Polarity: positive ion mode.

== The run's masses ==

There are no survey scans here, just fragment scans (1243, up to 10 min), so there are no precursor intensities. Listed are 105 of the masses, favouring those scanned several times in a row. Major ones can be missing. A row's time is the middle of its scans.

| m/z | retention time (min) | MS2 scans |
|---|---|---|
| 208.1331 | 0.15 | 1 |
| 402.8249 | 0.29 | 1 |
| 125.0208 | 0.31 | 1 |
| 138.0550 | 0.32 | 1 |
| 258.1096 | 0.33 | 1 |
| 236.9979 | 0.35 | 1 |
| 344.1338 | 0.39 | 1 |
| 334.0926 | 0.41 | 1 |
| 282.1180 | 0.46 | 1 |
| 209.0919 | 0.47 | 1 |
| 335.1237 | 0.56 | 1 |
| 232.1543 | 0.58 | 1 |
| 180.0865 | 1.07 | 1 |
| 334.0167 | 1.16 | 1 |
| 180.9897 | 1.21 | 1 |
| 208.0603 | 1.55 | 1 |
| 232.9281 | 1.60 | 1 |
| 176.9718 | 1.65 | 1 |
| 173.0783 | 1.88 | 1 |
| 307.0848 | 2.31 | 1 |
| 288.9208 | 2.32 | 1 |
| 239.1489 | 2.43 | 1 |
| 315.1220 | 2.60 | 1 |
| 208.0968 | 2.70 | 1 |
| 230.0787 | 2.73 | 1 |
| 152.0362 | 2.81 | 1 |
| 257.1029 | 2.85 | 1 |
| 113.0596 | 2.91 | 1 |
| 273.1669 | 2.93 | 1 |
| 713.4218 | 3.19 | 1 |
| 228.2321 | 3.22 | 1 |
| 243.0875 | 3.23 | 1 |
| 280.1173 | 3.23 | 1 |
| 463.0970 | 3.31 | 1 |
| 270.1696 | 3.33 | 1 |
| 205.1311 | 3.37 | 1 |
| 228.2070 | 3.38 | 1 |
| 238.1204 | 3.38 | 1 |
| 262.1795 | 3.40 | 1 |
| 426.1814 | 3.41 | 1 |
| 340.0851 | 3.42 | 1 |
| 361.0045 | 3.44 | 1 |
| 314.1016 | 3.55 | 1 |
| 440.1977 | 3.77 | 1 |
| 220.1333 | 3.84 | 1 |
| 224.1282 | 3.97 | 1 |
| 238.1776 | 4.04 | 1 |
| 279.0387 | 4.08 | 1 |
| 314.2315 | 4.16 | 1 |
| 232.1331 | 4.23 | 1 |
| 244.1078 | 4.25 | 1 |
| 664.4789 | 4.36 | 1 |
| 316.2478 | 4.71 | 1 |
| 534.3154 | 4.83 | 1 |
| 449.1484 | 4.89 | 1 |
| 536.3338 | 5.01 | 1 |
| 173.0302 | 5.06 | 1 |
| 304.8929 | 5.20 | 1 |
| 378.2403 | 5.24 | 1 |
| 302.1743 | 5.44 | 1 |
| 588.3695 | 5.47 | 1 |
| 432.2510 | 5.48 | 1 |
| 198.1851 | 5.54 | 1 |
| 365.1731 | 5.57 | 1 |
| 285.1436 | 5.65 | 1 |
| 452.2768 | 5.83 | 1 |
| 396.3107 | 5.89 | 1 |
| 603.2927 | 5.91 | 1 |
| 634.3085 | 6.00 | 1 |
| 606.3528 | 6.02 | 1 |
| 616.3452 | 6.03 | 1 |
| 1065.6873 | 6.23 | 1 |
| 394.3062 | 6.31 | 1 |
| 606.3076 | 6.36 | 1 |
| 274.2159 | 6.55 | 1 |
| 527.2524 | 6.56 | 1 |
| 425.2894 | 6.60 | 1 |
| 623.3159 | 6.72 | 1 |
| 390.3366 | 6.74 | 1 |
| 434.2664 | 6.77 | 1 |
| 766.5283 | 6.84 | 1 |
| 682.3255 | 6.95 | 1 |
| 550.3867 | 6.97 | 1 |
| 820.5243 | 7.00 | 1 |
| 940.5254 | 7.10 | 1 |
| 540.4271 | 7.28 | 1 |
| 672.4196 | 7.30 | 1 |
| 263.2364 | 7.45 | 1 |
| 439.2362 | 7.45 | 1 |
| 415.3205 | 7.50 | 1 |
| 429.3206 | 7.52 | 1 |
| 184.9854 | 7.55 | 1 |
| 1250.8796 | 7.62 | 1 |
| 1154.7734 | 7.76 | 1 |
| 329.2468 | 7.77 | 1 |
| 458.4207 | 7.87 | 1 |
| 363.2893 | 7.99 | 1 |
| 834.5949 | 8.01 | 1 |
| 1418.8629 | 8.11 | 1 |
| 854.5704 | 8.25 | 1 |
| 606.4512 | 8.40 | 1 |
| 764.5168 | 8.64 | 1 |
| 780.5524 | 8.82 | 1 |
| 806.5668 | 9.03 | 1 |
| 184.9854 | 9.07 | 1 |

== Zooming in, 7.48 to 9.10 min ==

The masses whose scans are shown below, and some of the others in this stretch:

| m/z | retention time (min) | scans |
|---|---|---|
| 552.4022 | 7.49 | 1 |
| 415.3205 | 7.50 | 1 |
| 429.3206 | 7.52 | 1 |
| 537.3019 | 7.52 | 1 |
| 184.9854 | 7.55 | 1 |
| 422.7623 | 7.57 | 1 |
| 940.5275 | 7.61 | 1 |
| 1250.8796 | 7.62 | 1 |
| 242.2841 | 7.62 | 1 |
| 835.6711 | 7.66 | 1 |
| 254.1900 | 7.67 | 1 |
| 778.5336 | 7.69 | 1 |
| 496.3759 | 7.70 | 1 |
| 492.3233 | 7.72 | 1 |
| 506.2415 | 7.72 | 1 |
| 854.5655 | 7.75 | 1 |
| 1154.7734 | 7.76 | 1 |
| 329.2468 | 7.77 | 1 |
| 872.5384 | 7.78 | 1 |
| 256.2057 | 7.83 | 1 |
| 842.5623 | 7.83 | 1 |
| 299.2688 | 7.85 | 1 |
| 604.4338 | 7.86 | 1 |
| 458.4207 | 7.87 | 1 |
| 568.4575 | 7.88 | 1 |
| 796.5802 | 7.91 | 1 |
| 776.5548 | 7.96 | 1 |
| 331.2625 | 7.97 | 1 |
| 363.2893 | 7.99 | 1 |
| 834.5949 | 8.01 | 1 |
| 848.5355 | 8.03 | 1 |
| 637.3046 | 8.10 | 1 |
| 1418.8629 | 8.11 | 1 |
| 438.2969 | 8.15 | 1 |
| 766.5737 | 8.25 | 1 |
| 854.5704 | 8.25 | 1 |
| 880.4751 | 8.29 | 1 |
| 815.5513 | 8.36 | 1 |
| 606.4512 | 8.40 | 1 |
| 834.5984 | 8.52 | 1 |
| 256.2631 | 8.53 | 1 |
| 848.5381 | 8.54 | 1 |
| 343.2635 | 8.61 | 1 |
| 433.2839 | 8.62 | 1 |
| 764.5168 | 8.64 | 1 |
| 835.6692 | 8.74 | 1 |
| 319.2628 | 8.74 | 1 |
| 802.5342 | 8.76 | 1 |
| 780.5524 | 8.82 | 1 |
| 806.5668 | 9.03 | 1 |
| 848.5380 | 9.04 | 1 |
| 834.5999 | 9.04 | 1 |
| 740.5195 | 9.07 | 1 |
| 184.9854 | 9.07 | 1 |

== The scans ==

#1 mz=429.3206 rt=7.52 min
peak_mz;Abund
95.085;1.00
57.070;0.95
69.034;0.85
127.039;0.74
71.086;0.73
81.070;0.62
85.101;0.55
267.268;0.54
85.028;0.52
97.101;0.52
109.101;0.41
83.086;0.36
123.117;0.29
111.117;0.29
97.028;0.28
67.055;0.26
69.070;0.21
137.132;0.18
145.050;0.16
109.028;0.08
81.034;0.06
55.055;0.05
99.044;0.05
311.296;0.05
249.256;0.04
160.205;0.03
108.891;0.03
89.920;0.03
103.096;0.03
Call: Ion formula C24H45O6+; adduct and structure open.
Peak assignments: 55.055 C4H7+; 57.070 C4H9+; 67.055 C5H7+; 69.034 C4H5O+; 69.070 C5H9+; 71.086 C5H11+; 81.034 C5H5O+; 81.070 C6H9+; 83.086 C6H11+; 85.028 C4H5O2+; 85.101 C6H13+; 95.085 C7H11+; 97.028 C5H5O2+; 97.101 C7H13+; 99.044 C5H7O2+; 109.028 C6H5O2+; 109.101 C8H13+; 111.117 C8H15+; 123.117 C9H15+; 127.039 C6H7O3+; 137.132 C10H17+; 145.050 C6H9O4+; 267.268 C18H35O+ (C6H10O5 lost)

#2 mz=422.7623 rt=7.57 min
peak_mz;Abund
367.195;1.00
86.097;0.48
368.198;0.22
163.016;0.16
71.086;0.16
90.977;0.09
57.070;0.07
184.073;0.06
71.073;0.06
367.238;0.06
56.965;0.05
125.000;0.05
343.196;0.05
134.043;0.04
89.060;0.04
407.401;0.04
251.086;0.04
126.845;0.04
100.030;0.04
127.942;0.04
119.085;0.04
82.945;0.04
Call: Small ions: 86.097 C5H12N+, 71.086 C5H11+, 57.070 C4H9+.

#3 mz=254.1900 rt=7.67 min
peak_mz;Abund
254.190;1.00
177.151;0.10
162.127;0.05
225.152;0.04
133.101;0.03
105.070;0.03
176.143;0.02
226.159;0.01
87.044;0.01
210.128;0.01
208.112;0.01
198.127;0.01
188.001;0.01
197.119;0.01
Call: Ion formula C18H24N+; adduct and structure open.
Peak assignments: 105.070 C8H9+ (C10H15N lost); 133.101 C10H13+ (C8H11N lost); 162.127 C11H16N+ (C7H8 lost); 176.143 C12H18N+ (C6H6 lost); 177.151 C12H19N+•; 198.127 C14H16N+ (C4H8 lost); 210.128 C15H16N+ (C3H8 lost); 225.152 C16H19N+•; 226.159 C16H20N+ (C2H4 lost); 254.190 precursor

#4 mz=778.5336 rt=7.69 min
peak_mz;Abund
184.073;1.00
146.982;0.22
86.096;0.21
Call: Likely formula C44H76NO8P ([M+H]+, ion C44H77NO8P+).
Peak assignments: 86.096 C5H12N+; 184.073 C5H15NO4P+

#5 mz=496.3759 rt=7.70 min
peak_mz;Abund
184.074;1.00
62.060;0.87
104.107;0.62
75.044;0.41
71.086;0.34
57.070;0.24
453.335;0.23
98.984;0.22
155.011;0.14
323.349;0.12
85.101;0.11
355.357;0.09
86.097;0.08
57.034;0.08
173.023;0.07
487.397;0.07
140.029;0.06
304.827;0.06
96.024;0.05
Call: Ion formula C25H55NO6P+; adduct and structure open.
Peak assignments: 57.034 C3H5O+; 57.070 C4H9+; 62.060 C2H8NO+; 71.086 C5H11+; 75.044 C3H7O2+; 85.101 C6H13+; 86.097 C5H12N+; 98.984 H4O4P+; 104.107 C5H14NO+; 155.011 C3H8O5P+; 184.074 C5H15NO4P+; 355.357 C23H47O2+ (C2H8NO4P lost); 453.335 C23H50O6P+ (C2H5N lost)

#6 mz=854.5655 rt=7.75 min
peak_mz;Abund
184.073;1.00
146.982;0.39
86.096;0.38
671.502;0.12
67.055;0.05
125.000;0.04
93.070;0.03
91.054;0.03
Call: Ion formula C48H82NNaO8P+; adduct and structure open. Likely class: Glycerophospholipids. This ion alone may not settle the call.
Peak assignments: 67.055 C5H7+; 86.096 C5H12N+; 146.982 C2H5NaO4P+

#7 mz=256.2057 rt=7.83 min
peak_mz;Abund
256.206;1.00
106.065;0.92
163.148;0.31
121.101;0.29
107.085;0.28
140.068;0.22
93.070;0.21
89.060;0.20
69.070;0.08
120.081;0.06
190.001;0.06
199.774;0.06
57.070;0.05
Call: Ion formula C18H26N+; adduct and structure open.
Peak assignments: 57.070 C4H9+ (C14H17N lost); 69.070 C5H9+ (C13H17N lost); 93.070 C7H9+ (C11H17N lost); 106.065 C7H8N+ (C11H18 lost); 107.085 C8H11+ (C10H15N lost); 120.081 C8H10N+ (C10H16 lost); 121.101 C9H13+ (C9H13N lost); 163.148 C12H19+ (C6H7N lost); 256.206 precursor

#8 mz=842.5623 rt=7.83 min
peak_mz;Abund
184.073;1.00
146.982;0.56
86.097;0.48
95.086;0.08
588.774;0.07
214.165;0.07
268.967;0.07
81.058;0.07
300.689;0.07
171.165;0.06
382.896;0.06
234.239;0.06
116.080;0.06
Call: Ion formula probably C47H82NNaO8P+.
Peak assignments: 86.097 C5H12N+; 95.086 C7H11+; 146.982 C2H5NaO4P+

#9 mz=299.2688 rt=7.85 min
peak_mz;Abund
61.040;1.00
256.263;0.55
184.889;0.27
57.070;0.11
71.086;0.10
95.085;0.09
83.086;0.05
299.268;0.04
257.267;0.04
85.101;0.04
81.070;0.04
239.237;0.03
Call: Likely formula C17H34N2O2 ([M+H]+, ion C17H35N2O2+).
Peak assignments: 57.070 C4H9+; 71.086 C5H11+; 83.086 C6H11+; 85.101 C6H13+; 95.085 C7H11+; 256.263 C16H34NO+ (HNCO lost); 299.268 precursor
Possible structures for C17H34N2O2 [M+H]+ (probability): N-carbamoylhexadecanamide, CCCCCCCCCCCCCCCC(=O)NC(N)=O 27%; other 73%

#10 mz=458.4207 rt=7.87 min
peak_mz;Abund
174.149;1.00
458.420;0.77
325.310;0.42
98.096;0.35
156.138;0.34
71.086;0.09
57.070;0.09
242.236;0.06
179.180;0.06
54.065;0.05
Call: Ion formula C27H56NO4+; adduct and structure open.
Peak assignments: 57.070 C4H9+; 71.086 C5H11+; 98.096 C6H12N+; 156.138 C9H18NO+; 174.149 C9H20NO2+; 179.180 C13H23+; 325.310 C21H41O2+ (C6H15NO2 lost); 458.420 precursor

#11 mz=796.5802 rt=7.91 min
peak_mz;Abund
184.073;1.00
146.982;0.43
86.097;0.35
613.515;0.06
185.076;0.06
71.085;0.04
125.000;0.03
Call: Ion formula probably C45H83NO8P+.
Peak assignments: 71.085 C5H11+; 86.097 C5H12N+; 184.073 C5H15NO4P+

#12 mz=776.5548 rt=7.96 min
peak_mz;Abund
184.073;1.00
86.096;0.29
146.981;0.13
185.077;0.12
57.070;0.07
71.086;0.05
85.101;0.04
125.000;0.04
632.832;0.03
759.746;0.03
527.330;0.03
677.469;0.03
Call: Ion formula probably C45H79NO7P+.
Peak assignments: 57.070 C4H9+; 71.086 C5H11+; 86.096 C5H12N+; 184.073 C5H15NO4P+

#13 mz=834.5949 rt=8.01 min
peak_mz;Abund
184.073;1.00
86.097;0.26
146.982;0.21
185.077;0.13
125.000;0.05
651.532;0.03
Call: Lipid PC 40:6 (C48H84NO8P, [M+H]+); chains and positions are not fixed.
Peak assignments: 86.097 C5H12N+; 125.000 C2H6O4P+; 184.073 C5H15NO4P+

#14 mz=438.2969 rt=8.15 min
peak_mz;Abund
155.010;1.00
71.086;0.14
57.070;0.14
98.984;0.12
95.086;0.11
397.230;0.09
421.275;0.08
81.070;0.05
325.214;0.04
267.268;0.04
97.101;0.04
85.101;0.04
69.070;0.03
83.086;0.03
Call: Ion formula C21H45NO6P+; adduct and structure open.
Peak assignments: 57.070 C4H9+; 71.086 C5H11+; 81.070 C6H9+; 85.101 C6H13+; 95.086 C7H11+; 97.101 C7H13+; 98.984 H4O4P+; 155.010 C3H8O5P+; 267.268 C18H35O+ (C3H10NO5P lost); 325.214 C15H34O5P+ (C6H11NO lost)
Possible structures for C21H41O6P [M+NH4]+ (probability): CPA(18:0/0:0), CCCCCCCCCCCCCCCCCC(=O)OCC1COP(=O)(O)O1 45%; CCCCCCCC=CCCCCCCCCC1OCC(COP(=O)(O)O)O1 3%; other 52%

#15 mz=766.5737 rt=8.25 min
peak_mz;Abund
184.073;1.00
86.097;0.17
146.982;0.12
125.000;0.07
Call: Ion formula C44H81NO7P+; adduct and structure open.
Peak assignments: 86.097 C5H12N+; 125.000 C2H6O4P+; 184.073 C5H15NO4P+

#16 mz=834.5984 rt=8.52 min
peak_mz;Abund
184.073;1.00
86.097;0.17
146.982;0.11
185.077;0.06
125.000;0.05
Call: Lipid PC 40:6 (C48H84NO8P, [M+H]+); chains and positions are not fixed.
Peak assignments: 86.097 C5H12N+; 125.000 C2H6O4P+; 184.073 C5H15NO4P+

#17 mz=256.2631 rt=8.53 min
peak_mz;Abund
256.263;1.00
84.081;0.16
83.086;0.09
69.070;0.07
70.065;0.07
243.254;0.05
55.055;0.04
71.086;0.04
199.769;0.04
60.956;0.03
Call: Likely formula C16H33NO ([M+H]+, ion C16H34NO+).
Peak assignments: 55.055 C4H7+; 69.070 C5H9+ (C11H25NO lost); 70.065 C4H8N+ (C12H26O lost); 71.086 C5H11+ (C11H23NO lost); 83.086 C6H11+ (C10H23NO lost); 84.081 C5H10N+ (C11H24O lost); 256.263 precursor

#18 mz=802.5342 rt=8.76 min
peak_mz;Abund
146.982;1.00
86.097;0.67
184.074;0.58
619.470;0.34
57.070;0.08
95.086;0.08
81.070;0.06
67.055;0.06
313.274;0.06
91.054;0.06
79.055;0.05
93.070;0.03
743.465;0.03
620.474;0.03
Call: Ion formula C44H78NNaO8P+; adduct and structure open.
Peak assignments: 57.070 C4H9+; 67.055 C5H7+; 79.055 C6H7+; 81.070 C6H9+; 86.097 C5H12N+; 91.054 C7H7+; 95.086 C7H11+; 146.982 C2H5NaO4P+; 313.274 C19H37O3+

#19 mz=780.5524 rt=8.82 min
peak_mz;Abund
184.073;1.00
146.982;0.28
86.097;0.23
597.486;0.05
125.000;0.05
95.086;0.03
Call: Probably PC 36:5, C44H78NO8P, as [M+H]+.
Peak assignments: 86.097 C5H12N+; 125.000 C2H6O4P+; 184.073 C5H15NO4P+

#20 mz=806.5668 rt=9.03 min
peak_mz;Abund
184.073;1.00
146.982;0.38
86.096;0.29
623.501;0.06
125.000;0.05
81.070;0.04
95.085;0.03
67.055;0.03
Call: Ion formula probably C44H82NNaO8P+.
Peak assignments: 81.070 C6H9+; 86.096 C5H12N+; 146.982 C2H5NaO4P+

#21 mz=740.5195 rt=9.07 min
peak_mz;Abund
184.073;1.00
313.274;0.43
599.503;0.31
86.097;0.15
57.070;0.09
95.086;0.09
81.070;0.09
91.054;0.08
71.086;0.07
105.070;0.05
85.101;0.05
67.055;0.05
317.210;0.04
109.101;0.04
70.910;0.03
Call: Ion formula C41H75NO8P+; adduct and structure open.
Peak assignments: 57.070 C4H9+; 67.055 C5H7+; 71.086 C5H11+; 81.070 C6H9+; 85.101 C6H13+; 86.097 C5H12N+; 91.054 C7H7+; 95.086 C7H11+; 105.070 C8H9+; 109.101 C8H13+; 184.073 C5H15NO4P+; 313.274 C19H37O3+; 317.210 C20H29O3+; 599.503 C39H67O4+ (C2H8NO4P lost)

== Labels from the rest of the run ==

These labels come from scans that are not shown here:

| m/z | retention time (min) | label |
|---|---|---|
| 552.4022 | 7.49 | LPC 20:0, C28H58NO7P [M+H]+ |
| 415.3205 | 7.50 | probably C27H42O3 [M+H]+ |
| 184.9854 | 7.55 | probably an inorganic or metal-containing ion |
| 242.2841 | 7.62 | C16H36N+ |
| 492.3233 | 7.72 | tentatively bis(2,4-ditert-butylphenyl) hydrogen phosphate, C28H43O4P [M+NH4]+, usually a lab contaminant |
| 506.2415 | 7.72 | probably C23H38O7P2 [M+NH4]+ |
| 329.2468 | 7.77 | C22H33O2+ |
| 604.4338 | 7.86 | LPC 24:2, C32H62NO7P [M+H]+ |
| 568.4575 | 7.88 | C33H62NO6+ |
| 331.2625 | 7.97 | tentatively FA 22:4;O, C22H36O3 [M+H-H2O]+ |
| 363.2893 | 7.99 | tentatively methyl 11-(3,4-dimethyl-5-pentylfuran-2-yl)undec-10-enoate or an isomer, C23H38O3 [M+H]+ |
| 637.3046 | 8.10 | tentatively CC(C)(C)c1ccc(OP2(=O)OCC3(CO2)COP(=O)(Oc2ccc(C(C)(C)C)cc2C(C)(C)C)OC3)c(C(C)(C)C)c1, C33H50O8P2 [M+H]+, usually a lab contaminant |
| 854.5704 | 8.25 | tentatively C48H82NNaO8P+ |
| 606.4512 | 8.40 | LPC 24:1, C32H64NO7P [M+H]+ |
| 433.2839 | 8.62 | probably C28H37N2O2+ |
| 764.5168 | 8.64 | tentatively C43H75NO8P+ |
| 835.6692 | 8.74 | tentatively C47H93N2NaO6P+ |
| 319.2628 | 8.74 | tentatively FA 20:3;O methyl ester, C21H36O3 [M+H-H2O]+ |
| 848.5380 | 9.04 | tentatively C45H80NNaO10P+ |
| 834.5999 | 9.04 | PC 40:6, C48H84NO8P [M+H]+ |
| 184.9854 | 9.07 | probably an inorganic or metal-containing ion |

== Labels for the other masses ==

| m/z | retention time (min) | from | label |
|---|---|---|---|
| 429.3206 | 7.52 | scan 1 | C24H45O6+ |
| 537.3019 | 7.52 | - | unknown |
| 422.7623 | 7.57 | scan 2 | unknown |
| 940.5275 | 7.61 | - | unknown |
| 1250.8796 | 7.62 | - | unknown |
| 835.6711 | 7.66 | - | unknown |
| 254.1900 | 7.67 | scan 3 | C18H24N+ |
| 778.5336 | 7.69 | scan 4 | probably C44H76NO8P [M+H]+ |
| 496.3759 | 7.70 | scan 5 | C25H55NO6P+ |
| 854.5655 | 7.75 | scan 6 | probably C48H82NNaO8P+ |
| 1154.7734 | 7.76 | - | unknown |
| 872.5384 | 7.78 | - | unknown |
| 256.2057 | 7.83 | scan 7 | C18H26N+ |
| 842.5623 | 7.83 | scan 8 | tentatively C47H82NNaO8P+ |
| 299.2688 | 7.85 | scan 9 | probably C17H34N2O2 [M+H]+ |
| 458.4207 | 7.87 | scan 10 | C27H56NO4+ |
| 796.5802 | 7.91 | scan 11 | tentatively C45H83NO8P+ |
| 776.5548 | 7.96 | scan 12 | tentatively C45H79NO7P+ |
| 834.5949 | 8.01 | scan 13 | PC 40:6, C48H84NO8P [M+H]+ |
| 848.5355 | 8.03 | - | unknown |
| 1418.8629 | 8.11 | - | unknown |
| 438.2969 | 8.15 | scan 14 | C21H45NO6P+ |
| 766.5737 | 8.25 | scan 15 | C44H81NO7P+ |
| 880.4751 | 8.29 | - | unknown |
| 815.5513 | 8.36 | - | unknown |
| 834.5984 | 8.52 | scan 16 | PC 40:6, C48H84NO8P [M+H]+ |
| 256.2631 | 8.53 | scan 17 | probably C16H33NO [M+H]+ |
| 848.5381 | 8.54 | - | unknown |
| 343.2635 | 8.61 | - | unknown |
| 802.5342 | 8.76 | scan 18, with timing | probably [M+Na]+ of the molecule that gives 780.5524 (likely PC 36:5) |
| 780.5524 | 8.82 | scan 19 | likely PC 36:5, C44H78NO8P [M+H]+ |
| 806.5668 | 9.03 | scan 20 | tentatively C44H82NNaO8P+ |
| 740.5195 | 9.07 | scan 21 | C41H75NO8P+ |

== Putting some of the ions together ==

- At 8.82 min, 2 masses probably come from one molecule, likely PC 36:5 (C44H78NO8P): 780.5524 [M+H]+ and 802.5342 [M+Na]+.